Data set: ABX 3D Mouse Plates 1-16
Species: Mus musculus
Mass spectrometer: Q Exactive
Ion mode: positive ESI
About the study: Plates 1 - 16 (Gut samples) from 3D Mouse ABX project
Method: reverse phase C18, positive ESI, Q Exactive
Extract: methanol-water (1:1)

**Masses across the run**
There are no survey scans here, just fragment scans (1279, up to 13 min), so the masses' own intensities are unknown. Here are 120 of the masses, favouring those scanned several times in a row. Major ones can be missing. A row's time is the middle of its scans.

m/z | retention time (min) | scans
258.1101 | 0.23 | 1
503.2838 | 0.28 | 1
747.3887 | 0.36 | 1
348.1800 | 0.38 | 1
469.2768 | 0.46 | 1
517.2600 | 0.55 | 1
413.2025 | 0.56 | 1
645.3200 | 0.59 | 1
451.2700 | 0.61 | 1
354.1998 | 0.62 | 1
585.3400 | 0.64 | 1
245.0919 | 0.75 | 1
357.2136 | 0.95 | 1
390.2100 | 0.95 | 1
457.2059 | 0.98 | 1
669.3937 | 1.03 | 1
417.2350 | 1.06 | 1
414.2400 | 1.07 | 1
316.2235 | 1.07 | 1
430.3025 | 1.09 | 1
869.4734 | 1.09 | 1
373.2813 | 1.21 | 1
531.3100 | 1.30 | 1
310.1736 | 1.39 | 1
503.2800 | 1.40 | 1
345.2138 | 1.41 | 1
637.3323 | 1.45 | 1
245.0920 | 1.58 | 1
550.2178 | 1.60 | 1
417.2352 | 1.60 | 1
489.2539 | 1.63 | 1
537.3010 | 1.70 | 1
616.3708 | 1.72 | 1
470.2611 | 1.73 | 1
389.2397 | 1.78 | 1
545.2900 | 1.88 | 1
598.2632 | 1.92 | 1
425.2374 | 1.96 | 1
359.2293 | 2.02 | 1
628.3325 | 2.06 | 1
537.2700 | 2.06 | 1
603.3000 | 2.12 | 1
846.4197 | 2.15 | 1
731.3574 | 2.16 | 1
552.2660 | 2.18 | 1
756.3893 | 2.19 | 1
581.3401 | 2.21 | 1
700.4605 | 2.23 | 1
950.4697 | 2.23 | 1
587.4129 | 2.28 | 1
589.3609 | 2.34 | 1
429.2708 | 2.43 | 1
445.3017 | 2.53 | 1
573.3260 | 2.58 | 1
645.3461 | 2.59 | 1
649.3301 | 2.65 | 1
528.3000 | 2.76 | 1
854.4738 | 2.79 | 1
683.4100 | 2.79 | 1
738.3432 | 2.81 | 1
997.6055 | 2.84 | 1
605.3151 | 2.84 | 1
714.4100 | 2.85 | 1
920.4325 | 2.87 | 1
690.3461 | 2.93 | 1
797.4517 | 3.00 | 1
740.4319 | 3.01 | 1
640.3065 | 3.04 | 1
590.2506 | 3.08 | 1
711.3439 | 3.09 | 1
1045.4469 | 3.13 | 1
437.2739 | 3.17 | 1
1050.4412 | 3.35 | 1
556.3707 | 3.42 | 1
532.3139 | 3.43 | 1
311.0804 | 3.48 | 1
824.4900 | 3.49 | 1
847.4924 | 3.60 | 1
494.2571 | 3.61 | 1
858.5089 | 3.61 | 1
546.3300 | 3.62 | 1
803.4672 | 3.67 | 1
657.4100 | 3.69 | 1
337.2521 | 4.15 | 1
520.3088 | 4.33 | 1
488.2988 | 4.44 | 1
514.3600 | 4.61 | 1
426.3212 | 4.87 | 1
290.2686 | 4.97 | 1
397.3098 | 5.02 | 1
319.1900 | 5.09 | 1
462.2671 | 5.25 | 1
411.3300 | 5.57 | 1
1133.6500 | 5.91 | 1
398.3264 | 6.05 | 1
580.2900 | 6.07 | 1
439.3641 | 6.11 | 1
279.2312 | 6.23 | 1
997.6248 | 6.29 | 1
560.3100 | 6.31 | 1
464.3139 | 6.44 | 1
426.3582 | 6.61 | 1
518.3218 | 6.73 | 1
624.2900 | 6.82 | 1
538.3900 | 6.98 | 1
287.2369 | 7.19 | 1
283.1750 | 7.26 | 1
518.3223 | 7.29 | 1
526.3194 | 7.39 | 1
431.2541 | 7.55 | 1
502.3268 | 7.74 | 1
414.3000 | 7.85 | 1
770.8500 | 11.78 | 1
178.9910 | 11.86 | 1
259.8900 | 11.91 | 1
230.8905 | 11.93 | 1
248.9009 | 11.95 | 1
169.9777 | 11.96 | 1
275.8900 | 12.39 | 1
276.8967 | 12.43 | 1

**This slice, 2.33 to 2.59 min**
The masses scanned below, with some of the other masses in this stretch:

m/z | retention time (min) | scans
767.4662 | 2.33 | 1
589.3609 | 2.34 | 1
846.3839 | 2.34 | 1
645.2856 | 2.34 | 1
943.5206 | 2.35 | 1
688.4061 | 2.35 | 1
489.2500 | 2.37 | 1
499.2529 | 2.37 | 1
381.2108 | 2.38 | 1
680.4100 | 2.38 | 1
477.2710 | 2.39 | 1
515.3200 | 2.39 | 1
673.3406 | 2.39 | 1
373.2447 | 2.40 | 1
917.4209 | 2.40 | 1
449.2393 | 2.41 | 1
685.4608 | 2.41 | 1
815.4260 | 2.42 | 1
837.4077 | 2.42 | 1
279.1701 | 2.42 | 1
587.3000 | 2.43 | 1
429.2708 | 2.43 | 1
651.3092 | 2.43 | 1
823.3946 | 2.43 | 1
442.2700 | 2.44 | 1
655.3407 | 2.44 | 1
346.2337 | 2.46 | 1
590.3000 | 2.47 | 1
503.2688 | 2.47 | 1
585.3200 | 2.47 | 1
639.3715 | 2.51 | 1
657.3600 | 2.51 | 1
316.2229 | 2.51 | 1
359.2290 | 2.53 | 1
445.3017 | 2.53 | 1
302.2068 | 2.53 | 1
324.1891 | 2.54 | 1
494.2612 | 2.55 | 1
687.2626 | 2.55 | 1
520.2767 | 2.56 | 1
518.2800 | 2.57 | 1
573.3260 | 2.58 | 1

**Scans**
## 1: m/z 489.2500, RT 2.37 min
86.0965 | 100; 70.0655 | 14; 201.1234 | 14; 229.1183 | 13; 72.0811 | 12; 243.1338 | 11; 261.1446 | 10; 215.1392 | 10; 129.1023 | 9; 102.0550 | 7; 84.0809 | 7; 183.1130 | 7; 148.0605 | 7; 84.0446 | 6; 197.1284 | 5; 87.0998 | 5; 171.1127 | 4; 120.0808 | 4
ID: Small ions: 102.0550 C4H8NO2+, 86.0965 C5H12N+, 84.0809 C5H10N+, 84.0446 C4H6NO+, 72.0811 C4H10N+, 70.0655 C4H8N+. Candidate ion formulas, none certain: C28H33N4O4+ 0.15.

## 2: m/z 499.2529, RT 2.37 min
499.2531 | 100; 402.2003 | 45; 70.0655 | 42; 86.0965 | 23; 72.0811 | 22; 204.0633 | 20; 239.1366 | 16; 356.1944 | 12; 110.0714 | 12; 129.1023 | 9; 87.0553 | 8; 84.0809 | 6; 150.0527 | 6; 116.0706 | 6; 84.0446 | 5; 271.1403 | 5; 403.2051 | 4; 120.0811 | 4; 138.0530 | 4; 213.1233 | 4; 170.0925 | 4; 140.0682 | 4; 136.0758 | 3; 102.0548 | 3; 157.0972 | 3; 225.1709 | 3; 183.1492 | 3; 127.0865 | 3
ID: Tentative composition C24H36N4NaO6+. Estimated probability 0.65.
Peak assignments: 499.2531 = C24H36N4NaO6+ (precursor); 402.2003 = C19H29N3NaO5+ loss of C5H7NO; 356.1944 = C18H27N3NaO3+ loss of C6H9NO3; 271.1403 = C11H19N4O4+; 239.1366 = C10H20N2NaO3+; 225.1709 = C11H21N4O+; 213.1233 = C10H17N2O3+; 204.0633 = C9H11NNaO3+; 183.1492 = C10H19N2O+; 170.0925 = C7H12N3O2+; 157.0972 = C7H13N2O2+; 150.0527 = C6H9NNaO2+; 140.0682 = C5H11NNaO2+; 138.0530 = C5H9NNaO2+; 136.0758 = C8H10NO+; 127.0865 = C6H11N2O+; 120.0811 = C8H10N+; 116.0706 = C5H10NO2+; 110.0714 = C5H8N3+; 102.0548 = C4H8NO2+; 87.0553 = C3H7N2O+; 86.0965 = C5H12N+; 84.0809 = C5H10N+; 84.0446 = C4H6NO+; 72.0811 = C4H10N+; 70.0655 = C4H8N+

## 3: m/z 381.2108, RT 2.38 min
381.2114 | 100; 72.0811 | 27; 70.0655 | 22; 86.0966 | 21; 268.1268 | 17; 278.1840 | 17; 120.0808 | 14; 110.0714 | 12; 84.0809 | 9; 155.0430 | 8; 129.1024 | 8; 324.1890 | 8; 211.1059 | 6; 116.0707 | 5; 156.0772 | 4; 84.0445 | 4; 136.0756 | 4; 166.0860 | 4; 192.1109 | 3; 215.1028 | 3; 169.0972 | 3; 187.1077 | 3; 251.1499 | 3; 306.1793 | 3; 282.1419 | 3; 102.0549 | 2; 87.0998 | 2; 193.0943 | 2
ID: Precursor loses C2H5NO2 to 306.1793. Small ions: 169.0972 C8H13N2O2+, 156.0772 C6H10N3O2+, 136.0756 C8H10NO+, 120.0808 C8H10N+, 116.0707 C5H10NO2+, 110.0714 C5H8N3+, 102.0549 C4H8NO2+, 86.0966 C5H12N+, 84.0809 C5H10N+, 84.0445 C4H6NO+, 72.0811 C4H10N+, 70.0655 C4H8N+. Candidate ion formulas, none certain: C16H30N4NaO5+ 0.08.

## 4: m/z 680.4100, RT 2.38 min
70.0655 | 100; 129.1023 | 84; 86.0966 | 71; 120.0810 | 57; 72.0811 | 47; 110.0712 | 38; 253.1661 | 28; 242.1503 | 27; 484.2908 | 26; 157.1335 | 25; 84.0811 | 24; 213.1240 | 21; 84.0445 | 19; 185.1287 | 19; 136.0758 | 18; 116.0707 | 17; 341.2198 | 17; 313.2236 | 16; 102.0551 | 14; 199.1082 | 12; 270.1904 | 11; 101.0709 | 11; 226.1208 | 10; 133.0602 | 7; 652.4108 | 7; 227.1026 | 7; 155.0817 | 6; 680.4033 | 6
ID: Tentative composition C31H54N9O8+. Another ion of the same compound would help confirm this. Estimated probability 0.61.
Peak assignments: 680.4033 = C31H54N9O8+ (precursor); 313.2236 = C15H29N4O3+; 270.1904 = C10H22N8O+•; 253.1661 = C12H21N4O2+; 242.1503 = C11H20N3O3+; 227.1026 = C10H15N2O4+; 213.1240 = C10H17N2O3+; 199.1082 = C9H15N2O3+; 185.1287 = C9H17N2O2+; 157.1335 = C8H17N2O+; 155.0817 = C7H11N2O2+; 136.0758 = C8H10NO+; 133.0602 = C4H9N2O3+; 120.0810 = C8H10N+; 116.0707 = C5H10NO2+; 110.0712 = C5H8N3+; 102.0551 = C4H8NO2+; 101.0709 = C4H9N2O+; 86.0966 = C5H12N+; 84.0811 = C5H10N+; 84.0445 = C4H6NO+; 72.0811 = C4H10N+; 70.0655 = C4H8N+

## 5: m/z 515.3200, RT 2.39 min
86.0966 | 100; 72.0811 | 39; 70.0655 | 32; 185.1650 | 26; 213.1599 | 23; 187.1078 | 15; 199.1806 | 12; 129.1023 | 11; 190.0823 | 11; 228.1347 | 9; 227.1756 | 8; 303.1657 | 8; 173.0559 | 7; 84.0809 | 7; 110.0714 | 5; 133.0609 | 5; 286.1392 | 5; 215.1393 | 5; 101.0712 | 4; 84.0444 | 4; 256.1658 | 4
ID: Tentative composition C23H43N6O7+. This scan alone may not settle the call. Estimated probability 0.67.
Peak assignments: 303.1657 = C12H23N4O5+; 286.1392 = C12H20N3O5+; 256.1658 = C12H22N3O3+; 228.1347 = C10H18N3O3+; 227.1756 = C12H23N2O2+; 215.1393 = C10H19N2O3+; 213.1599 = C11H21N2O2+; 199.1806 = C11H23N2O+; 190.0823 = C6H12N3O4+; 187.1078 = C8H15N2O3+; 185.1650 = C10H21N2O+; 173.0559 = C6H9N2O4+; 133.0609 = C4H9N2O3+; 110.0714 = C5H8N3+; 101.0712 = C4H9N2O+; 86.0966 = C5H12N+; 84.0809 = C5H10N+; 84.0444 = C4H6NO+; 72.0811 = C4H10N+; 70.0655 = C4H8N+

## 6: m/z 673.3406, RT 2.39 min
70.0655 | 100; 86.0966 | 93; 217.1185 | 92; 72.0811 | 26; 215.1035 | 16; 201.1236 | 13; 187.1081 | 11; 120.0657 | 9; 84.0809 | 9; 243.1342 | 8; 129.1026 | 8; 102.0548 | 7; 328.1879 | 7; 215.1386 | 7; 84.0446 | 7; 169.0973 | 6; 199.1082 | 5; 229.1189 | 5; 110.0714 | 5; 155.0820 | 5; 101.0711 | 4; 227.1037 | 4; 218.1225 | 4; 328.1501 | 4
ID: Tentative composition C29H49N6O12+. Estimated probability 0.69.
Peak assignments: 328.1879 = C15H26N3O5+; 328.1501 = C14H22N3O6+; 243.1342 = C11H19N2O4+; 217.1185 = C9H17N2O4+; 215.1386 = C10H19N2O3+; 201.1236 = C9H17N2O3+; 199.1082 = C9H15N2O3+; 187.1081 = C8H15N2O3+; 169.0973 = C8H13N2O2+; 155.0820 = C7H11N2O2+; 120.0657 = C4H10NO3+; 110.0714 = C5H8N3+; 102.0548 = C4H8NO2+; 101.0711 = C4H9N2O+; 86.0966 = C5H12N+; 84.0809 = C5H10N+; 84.0446 = C4H6NO+; 72.0811 = C4H10N+; 70.0655 = C4H8N+

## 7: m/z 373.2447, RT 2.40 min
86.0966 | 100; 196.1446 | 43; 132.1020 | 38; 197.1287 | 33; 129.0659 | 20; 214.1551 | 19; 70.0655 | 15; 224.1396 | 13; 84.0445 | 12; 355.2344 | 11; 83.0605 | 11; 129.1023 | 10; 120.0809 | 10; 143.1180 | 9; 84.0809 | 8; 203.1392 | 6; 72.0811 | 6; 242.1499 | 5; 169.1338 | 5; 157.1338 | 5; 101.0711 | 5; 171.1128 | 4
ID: C17H33N4O5+; most likely C17H32N4O5 as [M+H]+. No structure assigned. Estimated probability 0.99.
Possible structures for C17H32N4O5 [M+H]+ (probability): Gln-Ile-Leu, CCC(C)C(NC(=O)C(N)CCC(N)=O)C(=O)NC(CC(C)C)C(=O)O 0.08; Gln-Leu-Ile, CCC(C)C(NC(=O)C(CC(C)C)NC(=O)C(N)CCC(N)=O)C(=O)O 0.05; Gln-Leu-Leu, CC(C)CC(NC(=O)C(CC(C)C)NC(=O)C(N)CCC(N)=O)C(=O)O 0.05; something else 0.82
Peak assignments: 355.2344 = C17H31N4O4+ loss of H2O; 242.1499 = C11H20N3O3+ loss of C6H13NO2; 224.1396 = C11H18N3O2+ loss of C6H15NO3; 214.1551 = C10H20N3O2+ loss of C7H13NO3; 203.1392 = C9H19N2O3+ loss of C8H14N2O2; 197.1287 = C10H17N2O2+ loss of C7H16N2O3; 196.1446 = C10H18N3O+ loss of C7H15NO4; 171.1128 = C8H15N2O2+; 169.1338 = C9H17N2O+; 157.1338 = C8H17N2O+; 143.1180 = C7H15N2O+; 132.1020 = C6H14NO2+; 129.0659 = C5H9N2O2+; 120.0809 = C8H10N+; 101.0711 = C4H9N2O+; 86.0966 = C5H12N+; 84.0809 = C5H10N+; 84.0445 = C4H6NO+; 83.0605 = C4H7N2+; 72.0811 = C4H10N+; 70.0655 = C4H8N+

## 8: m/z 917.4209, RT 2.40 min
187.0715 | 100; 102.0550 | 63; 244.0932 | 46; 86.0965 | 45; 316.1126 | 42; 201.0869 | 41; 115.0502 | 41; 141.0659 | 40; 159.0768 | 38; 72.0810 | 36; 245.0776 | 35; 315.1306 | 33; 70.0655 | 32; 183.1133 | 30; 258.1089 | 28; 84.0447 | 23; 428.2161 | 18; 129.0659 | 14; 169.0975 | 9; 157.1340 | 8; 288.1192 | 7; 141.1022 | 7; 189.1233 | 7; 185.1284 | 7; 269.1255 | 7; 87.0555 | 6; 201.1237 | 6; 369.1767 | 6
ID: C37H61N10O17+; most likely C37H60N10O17 as [M+H]+. No structure assigned. Estimated probability 0.79.
Peak assignments: 288.1192 = C11H18N3O6+; 258.1089 = C10H16N3O5+; 244.0932 = C9H14N3O5+; 201.1237 = C9H17N2O3+; 201.0869 = C8H13N2O4+; 189.1233 = C8H17N2O3+; 187.0715 = C7H11N2O4+; 185.1284 = C9H17N2O2+; 183.1133 = C9H15N2O2+; 169.0975 = C8H13N2O2+; 159.0768 = C6H11N2O3+; 157.1340 = C8H17N2O+; 141.1022 = C7H13N2O+; 141.0659 = C6H9N2O2+; 129.0659 = C5H9N2O2+; 115.0502 = C4H7N2O2+; 102.0550 = C4H8NO2+; 87.0555 = C3H7N2O+; 86.0965 = C5H12N+; 84.0447 = C4H6NO+; 72.0810 = C4H10N+; 70.0655 = C4H8N+

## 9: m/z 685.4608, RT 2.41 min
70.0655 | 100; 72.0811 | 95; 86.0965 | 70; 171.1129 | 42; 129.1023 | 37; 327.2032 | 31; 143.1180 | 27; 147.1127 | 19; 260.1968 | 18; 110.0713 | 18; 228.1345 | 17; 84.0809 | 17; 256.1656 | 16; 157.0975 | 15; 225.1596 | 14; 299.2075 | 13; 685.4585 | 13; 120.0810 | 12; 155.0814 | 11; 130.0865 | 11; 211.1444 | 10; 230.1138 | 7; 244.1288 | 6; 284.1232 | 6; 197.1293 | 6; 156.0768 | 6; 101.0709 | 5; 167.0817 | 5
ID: C32H61N8O8+; most likely C32H60N8O8 as [M+H]+. No structure assigned. Estimated probability 0.81.
Peak assignments: 685.4585 = C32H61N8O8+ (precursor); 299.2075 = C14H27N4O3+; 260.1968 = C12H26N3O3+; 256.1656 = C12H22N3O3+; 244.1288 = C10H18N3O4+; 230.1138 = C9H16N3O4+; 228.1345 = C10H18N3O3+; 225.1596 = C12H21N2O2+; 211.1444 = C11H19N2O2+; 197.1293 = C10H17N2O2+; 171.1129 = C8H15N2O2+; 167.0817 = C8H11N2O2+; 157.0975 = C7H13N2O2+; 156.0768 = C6H10N3O2+; 155.0814 = C7H11N2O2+; 147.1127 = C6H15N2O2+; 143.1180 = C7H15N2O+; 130.0865 = C6H12NO2+; 120.0810 = C8H10N+; 110.0713 = C5H8N3+; 101.0709 = C4H9N2O+; 86.0965 = C5H12N+; 84.0809 = C5H10N+; 72.0811 = C4H10N+; 70.0655 = C4H8N+

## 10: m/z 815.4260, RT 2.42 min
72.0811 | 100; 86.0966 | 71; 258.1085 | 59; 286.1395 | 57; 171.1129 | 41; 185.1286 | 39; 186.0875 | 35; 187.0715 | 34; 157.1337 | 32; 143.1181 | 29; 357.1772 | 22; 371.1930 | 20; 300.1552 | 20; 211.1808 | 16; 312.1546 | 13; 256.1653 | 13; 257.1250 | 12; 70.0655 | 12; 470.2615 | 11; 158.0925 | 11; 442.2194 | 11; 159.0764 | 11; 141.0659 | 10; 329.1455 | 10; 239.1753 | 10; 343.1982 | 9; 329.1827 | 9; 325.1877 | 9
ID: Small ions: 171.1129 C8H15N2O2+, 159.0764 C6H11N2O3+, 158.0925 C6H12N3O2+, 157.1337 C8H17N2O+, 143.1181 C7H15N2O+, 141.0659 C6H9N2O2+, 86.0966 C5H12N+, 72.0811 C4H10N+, 70.0655 C4H8N+.

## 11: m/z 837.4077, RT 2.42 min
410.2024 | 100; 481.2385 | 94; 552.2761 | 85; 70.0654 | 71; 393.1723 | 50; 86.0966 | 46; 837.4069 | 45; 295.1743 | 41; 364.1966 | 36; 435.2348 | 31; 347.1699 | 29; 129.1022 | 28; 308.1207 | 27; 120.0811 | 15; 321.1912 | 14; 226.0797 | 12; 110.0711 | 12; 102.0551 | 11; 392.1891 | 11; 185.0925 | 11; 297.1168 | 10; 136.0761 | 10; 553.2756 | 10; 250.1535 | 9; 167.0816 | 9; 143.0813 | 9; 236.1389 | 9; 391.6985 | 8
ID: Small ions: 167.0816 C8H11N2O2+, 143.0813 C6H11N2O2+, 136.0761 C8H10NO+, 120.0811 C8H10N+, 110.0711 C5H8N3+, 102.0551 C4H8NO2+, 86.0966 C5H12N+, 70.0654 C4H8N+.

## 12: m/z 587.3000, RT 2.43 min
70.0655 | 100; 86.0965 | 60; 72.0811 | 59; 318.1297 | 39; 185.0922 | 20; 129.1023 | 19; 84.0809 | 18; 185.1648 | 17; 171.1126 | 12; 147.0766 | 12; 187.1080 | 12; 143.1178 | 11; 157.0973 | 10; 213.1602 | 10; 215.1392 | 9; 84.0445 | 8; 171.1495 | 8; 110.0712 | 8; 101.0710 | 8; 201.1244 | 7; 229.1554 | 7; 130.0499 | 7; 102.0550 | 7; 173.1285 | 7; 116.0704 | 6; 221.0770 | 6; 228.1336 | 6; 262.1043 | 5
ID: Small ions: 173.1285 C8H17N2O2+, 171.1495 C9H19N2O+, 157.0973 C7H13N2O2+, 147.0766 C5H11N2O3+, 130.0499 C5H8NO3+, 116.0704 C5H10NO2+, 110.0712 C5H8N3+, 102.0550 C4H8NO2+, 101.0710 C4H9N2O+, 86.0965 C5H12N+, 84.0809 C5H10N+, 84.0445 C4H6NO+, 72.0811 C4H10N+, 70.0655 C4H8N+.

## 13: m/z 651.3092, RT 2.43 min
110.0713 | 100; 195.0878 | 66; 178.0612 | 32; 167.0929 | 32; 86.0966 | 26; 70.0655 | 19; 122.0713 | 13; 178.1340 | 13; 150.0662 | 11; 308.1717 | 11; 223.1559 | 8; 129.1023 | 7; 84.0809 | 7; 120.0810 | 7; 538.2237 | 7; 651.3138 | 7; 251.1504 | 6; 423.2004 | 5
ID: Small ions: 167.0929 C7H11N4O+, 122.0713 C6H8N3+, 120.0810 C8H10N+, 110.0713 C5H8N3+, 86.0966 C5H12N+, 84.0809 C5H10N+, 70.0655 C4H8N+.

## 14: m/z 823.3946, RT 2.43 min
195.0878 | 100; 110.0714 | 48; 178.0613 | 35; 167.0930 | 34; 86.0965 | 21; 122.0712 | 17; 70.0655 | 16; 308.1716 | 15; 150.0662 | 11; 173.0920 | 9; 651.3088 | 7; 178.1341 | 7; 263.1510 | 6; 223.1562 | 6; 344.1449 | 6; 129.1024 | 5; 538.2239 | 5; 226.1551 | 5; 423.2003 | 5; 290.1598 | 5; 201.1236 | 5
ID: Tentative composition C38H56N8NaO11+. Another ion of the same compound would help confirm this. Estimated probability 0.73.
Peak assignments: 263.1510 = C13H19N4O2+; 226.1551 = C11H20N3O2+; 223.1562 = C11H19N4O+; 201.1236 = C9H17N2O3+; 195.0878 = C8H11N4O2+; 178.1341 = C10H16N3+; 178.0613 = C8H8N3O2+; 173.0920 = C7H13N2O3+; 167.0930 = C7H11N4O+; 150.0662 = C7H8N3O+; 122.0712 = C6H8N3+; 110.0714 = C5H8N3+; 86.0965 = C5H12N+; 70.0655 = C4H8N+

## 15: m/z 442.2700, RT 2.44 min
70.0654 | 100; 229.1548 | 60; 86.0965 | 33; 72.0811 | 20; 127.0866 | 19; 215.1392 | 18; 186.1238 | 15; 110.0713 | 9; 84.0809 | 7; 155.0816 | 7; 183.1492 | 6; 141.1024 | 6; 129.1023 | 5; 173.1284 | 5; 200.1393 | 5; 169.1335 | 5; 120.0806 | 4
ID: Candidate ion formulas, none certain: C25H36N3O4+ 0.71. The first would be C25H35N3O4 as [M+H]+. If C25H36N3O4+: peaks explained: 229.1548 C11H21N2O3+, 215.1392 C10H19N2O3+, 200.1393 C9H18N3O2+, 186.1238 C8H16N3O2+, 183.1492 C10H19N2O+, 173.1284 C8H17N2O2+, 169.1335 C9H17N2O+, 155.0816 C7H11N2O2+, 141.1024 C7H13N2O+, 127.0866 C6H11N2O+, 120.0806 C8H10N+, 110.0713 C5H8N3+, 86.0965 C5H12N+, 84.0809 C5H10N+, 72.0811 C4H10N+, 70.0654 C4H8N+.

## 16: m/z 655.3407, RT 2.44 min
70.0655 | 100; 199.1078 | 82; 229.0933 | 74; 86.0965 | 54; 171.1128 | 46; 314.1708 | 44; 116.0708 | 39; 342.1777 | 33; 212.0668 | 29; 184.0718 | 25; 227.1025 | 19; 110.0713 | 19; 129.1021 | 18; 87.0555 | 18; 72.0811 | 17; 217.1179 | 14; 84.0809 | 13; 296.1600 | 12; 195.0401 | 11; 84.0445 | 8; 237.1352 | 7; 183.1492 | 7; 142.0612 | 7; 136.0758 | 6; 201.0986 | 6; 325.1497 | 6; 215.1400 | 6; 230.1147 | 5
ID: Tentative composition C28H47N8O10+. Estimated probability 0.75.
Peak assignments: 314.1708 = C14H24N3O5+; 296.1600 = C14H22N3O4+; 237.1352 = C11H17N4O2+; 229.0933 = C8H13N4O4+; 227.1025 = C10H15N2O4+; 217.1179 = C9H17N2O4+; 215.1400 = C10H19N2O3+; 212.0668 = C8H10N3O4+; 201.0986 = C7H13N4O3+; 199.1078 = C9H15N2O3+; 195.0401 = C8H7N2O4+; 184.0718 = C7H10N3O3+; 183.1492 = C10H19N2O+; 171.1128 = C8H15N2O2+; 142.0612 = C5H8N3O2+; 136.0758 = C8H10NO+; 116.0708 = C5H10NO2+; 110.0713 = C5H8N3+; 87.0555 = C3H7N2O+; 86.0965 = C5H12N+; 84.0809 = C5H10N+; 84.0445 = C4H6NO+; 72.0811 = C4H10N+; 70.0655 = C4H8N+

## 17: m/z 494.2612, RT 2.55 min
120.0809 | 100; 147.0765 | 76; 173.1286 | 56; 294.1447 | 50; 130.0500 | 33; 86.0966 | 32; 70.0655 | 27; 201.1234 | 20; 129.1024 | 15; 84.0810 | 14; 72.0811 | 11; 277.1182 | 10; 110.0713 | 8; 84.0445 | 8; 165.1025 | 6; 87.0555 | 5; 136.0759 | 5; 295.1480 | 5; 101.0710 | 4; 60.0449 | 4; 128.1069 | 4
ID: C23H36N5O7+; most likely C23H35N5O7 as [M+H]+. No structure assigned. Estimated probability 0.98.
Possible structures for C23H35N5O7 [M+H]+ (probability): CCC(C)C(NC(=O)C(N)CO)C(=O)NC(Cc1ccccc1)C(=O)NC(CCC(N)=O)C(=O)O (in silico) 0.08; CC(C)CC(NC(=O)C(N)CO)C(=O)NC(Cc1ccccc1)C(=O)NC(CCC(N)=O)C(=O)O (in silico) 0.05; something else 0.87
Peak assignments: 294.1447 = C14H20N3O4+; 277.1182 = C14H17N2O4+; 201.1234 = C9H17N2O3+; 173.1286 = C8H17N2O2+; 165.1025 = C9H13N2O+; 147.0765 = C5H11N2O3+; 136.0759 = C8H10NO+; 130.0500 = C5H8NO3+; 128.1069 = C7H14NO+; 120.0809 = C8H10N+; 110.0713 = C5H8N3+; 101.0710 = C4H9N2O+; 87.0555 = C3H7N2O+; 86.0966 = C5H12N+; 84.0810 = C5H10N+; 84.0445 = C4H6NO+; 72.0811 = C4H10N+; 70.0655 = C4H8N+; 60.0449 = C2H6NO+

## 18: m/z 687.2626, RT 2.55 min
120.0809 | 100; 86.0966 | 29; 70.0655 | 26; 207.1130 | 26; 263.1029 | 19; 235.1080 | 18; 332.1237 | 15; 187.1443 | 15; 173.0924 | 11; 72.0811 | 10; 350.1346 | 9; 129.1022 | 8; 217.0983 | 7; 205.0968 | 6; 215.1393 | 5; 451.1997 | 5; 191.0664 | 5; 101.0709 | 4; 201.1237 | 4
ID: Small ions: 173.0924 C7H13N2O3+, 120.0809 C8H10N+, 86.0966 C5H12N+, 72.0811 C4H10N+, 70.0655 C4H8N+.

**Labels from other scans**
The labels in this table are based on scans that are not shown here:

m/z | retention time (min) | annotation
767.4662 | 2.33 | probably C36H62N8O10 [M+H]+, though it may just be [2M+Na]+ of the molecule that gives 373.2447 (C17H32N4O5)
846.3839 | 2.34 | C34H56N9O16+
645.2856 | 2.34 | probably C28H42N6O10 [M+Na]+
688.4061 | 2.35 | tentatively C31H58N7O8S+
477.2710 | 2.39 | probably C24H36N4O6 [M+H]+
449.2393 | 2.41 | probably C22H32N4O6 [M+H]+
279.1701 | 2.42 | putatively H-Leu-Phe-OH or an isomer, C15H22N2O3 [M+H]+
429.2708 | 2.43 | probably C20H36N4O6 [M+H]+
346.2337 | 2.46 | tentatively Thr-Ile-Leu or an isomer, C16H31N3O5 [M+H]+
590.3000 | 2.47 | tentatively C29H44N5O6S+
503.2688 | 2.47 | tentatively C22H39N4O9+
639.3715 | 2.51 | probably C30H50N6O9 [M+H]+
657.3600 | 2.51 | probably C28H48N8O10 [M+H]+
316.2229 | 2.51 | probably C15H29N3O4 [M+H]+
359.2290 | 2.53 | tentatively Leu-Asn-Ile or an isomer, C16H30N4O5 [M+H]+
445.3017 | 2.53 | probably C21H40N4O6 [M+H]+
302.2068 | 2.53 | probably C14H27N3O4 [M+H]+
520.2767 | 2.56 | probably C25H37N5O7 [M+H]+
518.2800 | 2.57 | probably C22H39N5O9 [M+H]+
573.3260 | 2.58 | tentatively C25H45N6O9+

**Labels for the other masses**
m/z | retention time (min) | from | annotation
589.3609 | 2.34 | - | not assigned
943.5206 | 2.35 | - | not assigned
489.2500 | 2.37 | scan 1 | not assigned
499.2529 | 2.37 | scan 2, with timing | probably [M+Na]+ of the molecule that gives 477.2710 (C24H36N4O6)
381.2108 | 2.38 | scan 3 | not assigned
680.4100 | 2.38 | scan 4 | tentatively C31H54N9O8+
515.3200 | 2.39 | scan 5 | tentatively C23H43N6O7+
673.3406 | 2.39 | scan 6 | tentatively C29H49N6O12+
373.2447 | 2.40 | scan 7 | probably C17H32N4O5 [M+H]+
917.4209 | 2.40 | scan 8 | probably C37H60N10O17 [M+H]+
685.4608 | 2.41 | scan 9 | probably C32H60N8O8 [M+H]+
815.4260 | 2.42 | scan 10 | not assigned
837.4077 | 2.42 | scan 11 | not assigned
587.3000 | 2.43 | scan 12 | not assigned
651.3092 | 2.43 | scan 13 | not assigned
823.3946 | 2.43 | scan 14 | tentatively C38H56N8NaO11+
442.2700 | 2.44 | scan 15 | not assigned
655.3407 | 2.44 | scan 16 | tentatively C28H47N8O10+
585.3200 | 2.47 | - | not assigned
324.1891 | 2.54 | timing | probably [M+Na]+ of the molecule that gives 302.2068 (C14H27N3O4)
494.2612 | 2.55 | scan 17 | probably C23H35N5O7 [M+H]+
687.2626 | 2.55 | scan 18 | not assigned

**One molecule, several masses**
- At 2.39 min, 2 masses probably come from one molecule, C24H36N4O6: 477.2710 [M+H]+ and 499.2529 [M+Na]+.
- At 2.53 min, 2 masses probably come from one molecule, C14H27N3O4: 302.2068 [M+H]+ and 324.1891 [M+Na]+.